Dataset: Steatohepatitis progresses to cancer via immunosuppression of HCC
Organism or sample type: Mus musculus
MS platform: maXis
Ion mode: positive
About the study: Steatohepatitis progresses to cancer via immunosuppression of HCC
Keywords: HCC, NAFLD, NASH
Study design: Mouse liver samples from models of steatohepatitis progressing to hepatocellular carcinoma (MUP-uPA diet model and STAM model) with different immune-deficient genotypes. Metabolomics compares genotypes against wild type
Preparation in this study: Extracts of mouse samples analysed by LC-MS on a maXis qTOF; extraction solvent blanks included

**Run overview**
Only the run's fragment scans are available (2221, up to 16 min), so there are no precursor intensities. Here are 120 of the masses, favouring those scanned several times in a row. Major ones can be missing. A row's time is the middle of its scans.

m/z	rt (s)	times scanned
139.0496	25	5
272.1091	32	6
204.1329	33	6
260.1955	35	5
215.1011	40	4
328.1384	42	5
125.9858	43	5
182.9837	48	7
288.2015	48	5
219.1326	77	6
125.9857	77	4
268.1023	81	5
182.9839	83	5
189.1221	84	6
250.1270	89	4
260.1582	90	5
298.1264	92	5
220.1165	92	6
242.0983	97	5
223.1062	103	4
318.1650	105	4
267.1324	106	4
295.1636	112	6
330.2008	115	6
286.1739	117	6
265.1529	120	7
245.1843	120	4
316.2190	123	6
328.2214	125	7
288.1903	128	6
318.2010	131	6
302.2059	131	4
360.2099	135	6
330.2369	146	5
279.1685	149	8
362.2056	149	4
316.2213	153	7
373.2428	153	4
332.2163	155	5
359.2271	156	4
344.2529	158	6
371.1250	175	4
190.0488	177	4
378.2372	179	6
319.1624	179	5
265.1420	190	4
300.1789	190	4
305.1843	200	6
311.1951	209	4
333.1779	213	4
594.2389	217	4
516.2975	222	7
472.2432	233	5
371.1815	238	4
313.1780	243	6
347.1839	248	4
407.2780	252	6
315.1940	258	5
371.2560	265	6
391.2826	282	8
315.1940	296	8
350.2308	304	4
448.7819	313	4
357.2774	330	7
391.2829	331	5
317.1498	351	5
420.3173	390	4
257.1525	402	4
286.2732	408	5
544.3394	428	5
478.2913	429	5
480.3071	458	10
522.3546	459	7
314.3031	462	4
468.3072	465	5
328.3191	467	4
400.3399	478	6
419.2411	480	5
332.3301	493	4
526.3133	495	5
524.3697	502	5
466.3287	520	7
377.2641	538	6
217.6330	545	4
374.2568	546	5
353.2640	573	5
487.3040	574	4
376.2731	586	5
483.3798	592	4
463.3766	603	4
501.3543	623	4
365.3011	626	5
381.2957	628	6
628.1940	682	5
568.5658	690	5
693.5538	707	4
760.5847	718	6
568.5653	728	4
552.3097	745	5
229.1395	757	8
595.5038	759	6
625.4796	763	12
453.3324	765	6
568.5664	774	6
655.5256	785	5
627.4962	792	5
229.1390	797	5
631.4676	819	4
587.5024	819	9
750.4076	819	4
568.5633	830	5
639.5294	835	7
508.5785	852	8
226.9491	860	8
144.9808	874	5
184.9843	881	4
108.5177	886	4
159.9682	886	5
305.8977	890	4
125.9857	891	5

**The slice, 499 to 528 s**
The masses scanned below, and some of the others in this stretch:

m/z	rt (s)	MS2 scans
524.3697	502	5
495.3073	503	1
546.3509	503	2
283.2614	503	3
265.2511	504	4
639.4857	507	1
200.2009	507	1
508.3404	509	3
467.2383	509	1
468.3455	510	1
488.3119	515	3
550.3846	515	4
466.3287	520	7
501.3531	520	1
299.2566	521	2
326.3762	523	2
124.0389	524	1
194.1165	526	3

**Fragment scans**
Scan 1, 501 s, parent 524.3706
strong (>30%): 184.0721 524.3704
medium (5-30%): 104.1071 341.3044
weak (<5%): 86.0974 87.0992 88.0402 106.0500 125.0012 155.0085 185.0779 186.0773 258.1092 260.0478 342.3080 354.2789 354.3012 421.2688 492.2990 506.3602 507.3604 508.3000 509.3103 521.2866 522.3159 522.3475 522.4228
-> [M+H]+ of LPC 18:0, C26H54NO7P (rule-based lipid annotation). Branching and the place of the chain on the backbone are not determined.
Fragment ions: 104.1071 = C5H14NO+; 106.0500 = C3H8NO3+; 125.0012 = C2H6O4P+; 184.0721 = C5H15NO4P+; 341.3044 = C21H41O3+ (C5H14NO4P lost); 421.2688 = C21H42O6P+ (C5H13NO lost); 506.3602 = C26H53NO6P+ (H2O lost); 524.3704 = precursor

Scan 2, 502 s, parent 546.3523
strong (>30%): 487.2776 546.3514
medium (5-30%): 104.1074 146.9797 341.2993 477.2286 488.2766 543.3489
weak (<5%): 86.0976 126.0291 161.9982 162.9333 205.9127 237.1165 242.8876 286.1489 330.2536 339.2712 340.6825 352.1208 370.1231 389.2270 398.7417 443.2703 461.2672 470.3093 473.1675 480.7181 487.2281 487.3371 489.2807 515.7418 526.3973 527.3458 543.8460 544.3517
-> Comes out with scan 1, and together they fit one molecule, C26H54NO7P, as [M+H]+ there and [M+Na]+ here. A weak lead: LPC 18:0, C26H54NO7P, [M+Na]+. (p = 0.56).
Fragment ions: 86.0976 = C5H12N+; 104.1074 = C5H14NO+; 487.2776 = C23H45NaO7P+ (C3H9N lost); 488.2766 = C22H44NNaO7P+ (C4H10 lost); 546.3514 = precursor

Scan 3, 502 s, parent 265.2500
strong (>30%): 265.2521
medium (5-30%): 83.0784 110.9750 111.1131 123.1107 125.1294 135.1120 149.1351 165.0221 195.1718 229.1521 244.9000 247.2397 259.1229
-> Ion formula C18H33O+; adduct and structure open. A better scan would help confirm this.

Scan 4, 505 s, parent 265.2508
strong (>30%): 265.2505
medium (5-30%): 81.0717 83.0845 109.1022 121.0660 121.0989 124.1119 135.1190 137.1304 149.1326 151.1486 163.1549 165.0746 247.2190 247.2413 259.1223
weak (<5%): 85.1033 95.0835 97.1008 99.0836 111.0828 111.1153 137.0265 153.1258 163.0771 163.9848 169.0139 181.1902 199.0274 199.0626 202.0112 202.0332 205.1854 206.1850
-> Probably FA 18:1, C18H34O2, as [M+H-H2O]+.

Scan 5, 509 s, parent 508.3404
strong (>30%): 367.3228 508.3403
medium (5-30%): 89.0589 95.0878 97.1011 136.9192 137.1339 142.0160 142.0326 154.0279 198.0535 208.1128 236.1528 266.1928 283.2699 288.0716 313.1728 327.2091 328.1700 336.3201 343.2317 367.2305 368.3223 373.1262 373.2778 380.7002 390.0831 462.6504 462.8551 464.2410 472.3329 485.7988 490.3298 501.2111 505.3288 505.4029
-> Best ion formula, uncertain: C25H51NO7P+. (p = 0.78). Likely class: Glycerophospholipids.
Fragment ions: 97.1011 = C7H13+; 137.1339 = C10H17+; 208.1128 = C15H14N+; 266.1928 = C19H24N+; 367.3228 = C23H43O3+ (C2H8NO4P lost); 490.3298 = C25H49NO6P+ (H2O lost); 508.3403 = precursor

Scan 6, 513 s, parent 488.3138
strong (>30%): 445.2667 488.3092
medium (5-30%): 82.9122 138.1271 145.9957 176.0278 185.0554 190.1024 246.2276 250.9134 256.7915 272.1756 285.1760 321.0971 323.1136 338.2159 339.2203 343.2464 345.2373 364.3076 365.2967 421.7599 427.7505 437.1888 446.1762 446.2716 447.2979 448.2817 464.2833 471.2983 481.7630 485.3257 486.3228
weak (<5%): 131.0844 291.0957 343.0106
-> Best ion formula, uncertain: C23H48NNaO6P+. A better scan would help confirm this.

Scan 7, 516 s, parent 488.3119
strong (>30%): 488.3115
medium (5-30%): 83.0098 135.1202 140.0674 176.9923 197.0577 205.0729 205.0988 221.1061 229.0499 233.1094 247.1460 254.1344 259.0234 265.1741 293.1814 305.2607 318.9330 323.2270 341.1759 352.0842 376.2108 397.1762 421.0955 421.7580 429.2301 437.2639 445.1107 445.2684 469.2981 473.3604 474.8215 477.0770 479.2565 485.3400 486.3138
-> Ion formula C23H48NNaO6P+; adduct and structure open. A better scan would help confirm this.

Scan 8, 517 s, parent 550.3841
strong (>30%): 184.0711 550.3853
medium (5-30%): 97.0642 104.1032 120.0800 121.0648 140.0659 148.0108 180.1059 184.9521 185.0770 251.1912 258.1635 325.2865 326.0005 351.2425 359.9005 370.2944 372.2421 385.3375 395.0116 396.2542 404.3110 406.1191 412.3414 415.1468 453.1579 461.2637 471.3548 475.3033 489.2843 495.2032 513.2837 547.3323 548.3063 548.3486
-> A weak lead: LPC 20:1, C28H56NO7P, [M+H]+. A better scan would help confirm this. (p = 0.69).
Fragment ions: 97.0642 = C6H9O+; 120.0800 = C8H10N+; 121.0648 = C8H9O+; 370.2944 = C21H40NO4+ (C7H17O3P lost); 396.2542 = C18H39NO6P+ (C10H18O lost); 412.3414 = C24H46NO4+ (C4H11O3P lost); 550.3853 = precursor

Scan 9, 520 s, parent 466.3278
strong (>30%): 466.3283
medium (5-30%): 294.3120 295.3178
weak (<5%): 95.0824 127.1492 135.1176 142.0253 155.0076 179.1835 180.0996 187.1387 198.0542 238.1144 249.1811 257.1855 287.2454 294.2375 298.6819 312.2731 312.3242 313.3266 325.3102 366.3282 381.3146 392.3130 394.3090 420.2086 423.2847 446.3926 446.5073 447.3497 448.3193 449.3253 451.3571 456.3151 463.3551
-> A weak lead: LPE O-18:1, C23H48NO6P, [M+H]+. (p = 0.58).
Fragment ions: 127.1492 = C9H19+; 135.1176 = C10H15+; 294.3120 = C20H40N+ (C3H9O6P lost); 312.3242 = C20H42NO+ (C3H7O5P lost); 325.3102 = C21H41O2+ (C2H8NO4P lost); 394.3090 = C20H45NO4P+ (C3H4O2 lost); 423.2847 = C21H44O6P+ (C2H5N lost); 448.3193 = C23H47NO5P+ (H2O lost); 466.3283 = precursor

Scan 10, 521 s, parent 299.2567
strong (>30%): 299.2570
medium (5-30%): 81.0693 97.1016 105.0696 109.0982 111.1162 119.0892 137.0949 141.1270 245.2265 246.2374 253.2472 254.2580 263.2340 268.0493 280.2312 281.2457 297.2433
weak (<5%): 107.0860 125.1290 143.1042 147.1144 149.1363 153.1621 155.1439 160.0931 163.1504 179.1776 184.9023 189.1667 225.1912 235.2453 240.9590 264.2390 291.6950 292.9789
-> Ion formula C18H35O3+; adduct and structure open.

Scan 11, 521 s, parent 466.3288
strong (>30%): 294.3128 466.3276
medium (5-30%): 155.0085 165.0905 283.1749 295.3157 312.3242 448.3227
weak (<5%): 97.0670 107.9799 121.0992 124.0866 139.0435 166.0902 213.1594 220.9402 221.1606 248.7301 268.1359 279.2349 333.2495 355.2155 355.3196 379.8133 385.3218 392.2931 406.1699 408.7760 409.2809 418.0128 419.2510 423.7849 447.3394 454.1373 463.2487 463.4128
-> A weak lead: LPE O-18:1, C23H48NO6P, [M+H]+. (p = 0.58).
Fragment ions: 165.0905 = C10H13O2+; 294.3128 = C20H40N+ (C3H9O6P lost); 312.3242 = C20H42NO+ (C3H7O5P lost); 355.3196 = C22H43O3+ (CH6NO3P lost); 392.2931 = C20H43NO4P+ (C3H6O2 lost); 448.3227 = C23H47NO5P+ (H2O lost); 466.3276 = precursor

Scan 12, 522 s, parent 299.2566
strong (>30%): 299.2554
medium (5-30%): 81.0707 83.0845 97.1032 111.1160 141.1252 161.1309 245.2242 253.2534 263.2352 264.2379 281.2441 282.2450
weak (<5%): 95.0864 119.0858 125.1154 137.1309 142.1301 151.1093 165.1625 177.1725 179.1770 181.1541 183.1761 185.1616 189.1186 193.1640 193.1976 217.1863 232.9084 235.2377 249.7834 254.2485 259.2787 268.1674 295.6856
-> Ion formula C18H35O3+; adduct and structure open. A better scan would help confirm this.

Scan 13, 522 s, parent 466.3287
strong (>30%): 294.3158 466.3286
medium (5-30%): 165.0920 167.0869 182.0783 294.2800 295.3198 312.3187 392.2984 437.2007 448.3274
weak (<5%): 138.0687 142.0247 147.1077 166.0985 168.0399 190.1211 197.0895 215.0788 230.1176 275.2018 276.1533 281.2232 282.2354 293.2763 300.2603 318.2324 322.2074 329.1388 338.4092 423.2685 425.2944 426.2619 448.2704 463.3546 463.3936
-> Best ion formula, uncertain: C23H49NO6P+. (p = 0.83). Likely class: Glycerophospholipids.
Fragment ions: 142.0247 = C2H9NO4P+; 165.0920 = C10H13O2+; 167.0869 = C13H11+; 190.1211 = C12H16NO+; 281.2232 = C14H34O3P+ (C9H15NO3 lost); 294.2800 = C19H36NO+; 294.3158 = C20H40N+ (C3H9O6P lost); 466.3286 = precursor

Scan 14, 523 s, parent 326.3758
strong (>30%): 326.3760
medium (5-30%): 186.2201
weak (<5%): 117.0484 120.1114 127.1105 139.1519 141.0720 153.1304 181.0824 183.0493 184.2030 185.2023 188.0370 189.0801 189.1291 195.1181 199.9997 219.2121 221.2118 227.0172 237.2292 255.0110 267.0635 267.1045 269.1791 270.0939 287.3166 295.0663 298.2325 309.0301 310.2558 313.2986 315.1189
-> [M]+ of C22H48N: Didecyl-dimethylammonium, CCCCCCCCCC[N+](C)(C)CCCCCCCCCC, or an isomer much like it. (p = 0.91). Likely class: Organonitrogen compounds. A better scan would help confirm this.
Fragment ions: 186.2201 = C12H28N+ (C10H20 lost); 326.3760 = precursor
Possible structures for C22H48N [M]+ (probability): 35% Didecyl-dimethylammonium, CCCCCCCCCC[N+](C)(C)CCCCCCCCCC; 65% something else

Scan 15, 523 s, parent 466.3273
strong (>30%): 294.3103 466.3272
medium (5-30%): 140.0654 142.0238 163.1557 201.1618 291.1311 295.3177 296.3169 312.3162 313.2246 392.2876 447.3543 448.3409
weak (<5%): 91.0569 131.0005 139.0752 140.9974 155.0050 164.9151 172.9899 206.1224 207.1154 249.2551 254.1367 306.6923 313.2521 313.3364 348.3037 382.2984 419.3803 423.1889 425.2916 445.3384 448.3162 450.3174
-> Ion formula C23H49NO6P+; adduct and structure open. A better scan would help confirm this.

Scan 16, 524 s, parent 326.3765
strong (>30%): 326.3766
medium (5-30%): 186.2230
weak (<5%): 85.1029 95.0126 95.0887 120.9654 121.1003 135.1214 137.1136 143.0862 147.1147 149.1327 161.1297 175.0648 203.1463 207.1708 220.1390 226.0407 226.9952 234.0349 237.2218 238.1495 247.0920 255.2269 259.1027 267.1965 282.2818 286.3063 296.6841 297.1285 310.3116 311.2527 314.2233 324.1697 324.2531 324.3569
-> [M]+ of C22H48N; a weak lead is Didecyl-dimethylammonium, CCCCCCCCCC[N+](C)(C)CCCCCCCCCC or something close to it. (p = 0.58).
Fragment ions: 186.2230 = C12H28N+ (C10H20 lost); 326.3766 = precursor

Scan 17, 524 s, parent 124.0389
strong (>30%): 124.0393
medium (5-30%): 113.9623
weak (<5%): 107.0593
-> Best ion formula, uncertain: C6H6NO2+. A better scan would help confirm this.

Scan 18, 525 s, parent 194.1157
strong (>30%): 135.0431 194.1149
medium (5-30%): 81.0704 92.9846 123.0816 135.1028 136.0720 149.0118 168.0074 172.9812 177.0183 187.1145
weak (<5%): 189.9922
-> Losses from the precursor: C3H9N to 135.0431. Fragments with one fitting formula: 81.0704 C6H9+. Ranked ion formulas (unconfirmed): C11H16NO2+ 0.19. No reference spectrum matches.

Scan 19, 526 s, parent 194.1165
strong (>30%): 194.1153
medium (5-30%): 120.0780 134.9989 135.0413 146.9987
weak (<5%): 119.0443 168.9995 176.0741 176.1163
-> Ion formula C11H16NO2+; adduct and structure open. A better scan would help confirm this.

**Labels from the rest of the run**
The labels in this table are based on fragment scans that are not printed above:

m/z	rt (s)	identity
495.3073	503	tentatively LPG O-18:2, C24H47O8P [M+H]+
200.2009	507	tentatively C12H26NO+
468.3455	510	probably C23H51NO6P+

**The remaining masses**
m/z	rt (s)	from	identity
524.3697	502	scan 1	LPC 18:0, C26H54NO7P [M+H]+
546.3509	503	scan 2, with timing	probably [M+Na]+ of the molecule that gives 524.3697 (LPC 18:0)
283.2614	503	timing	probably [M+H]+ of the molecule that gives 265.2511 (likely FA 18:1)
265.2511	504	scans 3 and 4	likely FA 18:1, C18H34O2 [M+H-H2O]+
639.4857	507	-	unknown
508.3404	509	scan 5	tentatively C25H51NO7P+
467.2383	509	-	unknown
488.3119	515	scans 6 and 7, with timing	probably [M+Na]+ of the molecule that gives 466.3287 (tentatively LPE O-18:1)
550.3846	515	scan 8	tentatively LPC 20:1, C28H56NO7P [M+H]+
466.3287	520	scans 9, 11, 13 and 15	tentatively LPE O-18:1, C23H48NO6P [M+H]+
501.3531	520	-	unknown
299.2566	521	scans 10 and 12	probably C18H35O3+
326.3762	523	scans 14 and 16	likely Didecyl-dimethylammonium or an isomer, C22H48N [M]+, usually a lab contaminant
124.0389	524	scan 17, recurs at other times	tentatively C6H6NO2+ (perhaps background, or a peak's tail)
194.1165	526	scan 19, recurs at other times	probably C11H16NO2+ (perhaps background, or a peak's tail)

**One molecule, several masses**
- At 502 s, 2 masses probably come from one molecule, LPC 18:0 (C26H54NO7P): 524.3697 [M+H]+ and 546.3509 [M+Na]+.
- At 504 s, 2 masses probably come from one molecule, likely FA 18:1 (C18H34O2): 265.2511 [M+H-H2O]+ and 283.2614 [M+H]+.
- At 520 s, 2 masses probably come from one molecule, tentatively LPE O-18:1 (C23H48NO6P): 466.3287 [M+H]+ and 488.3119 [M+Na]+.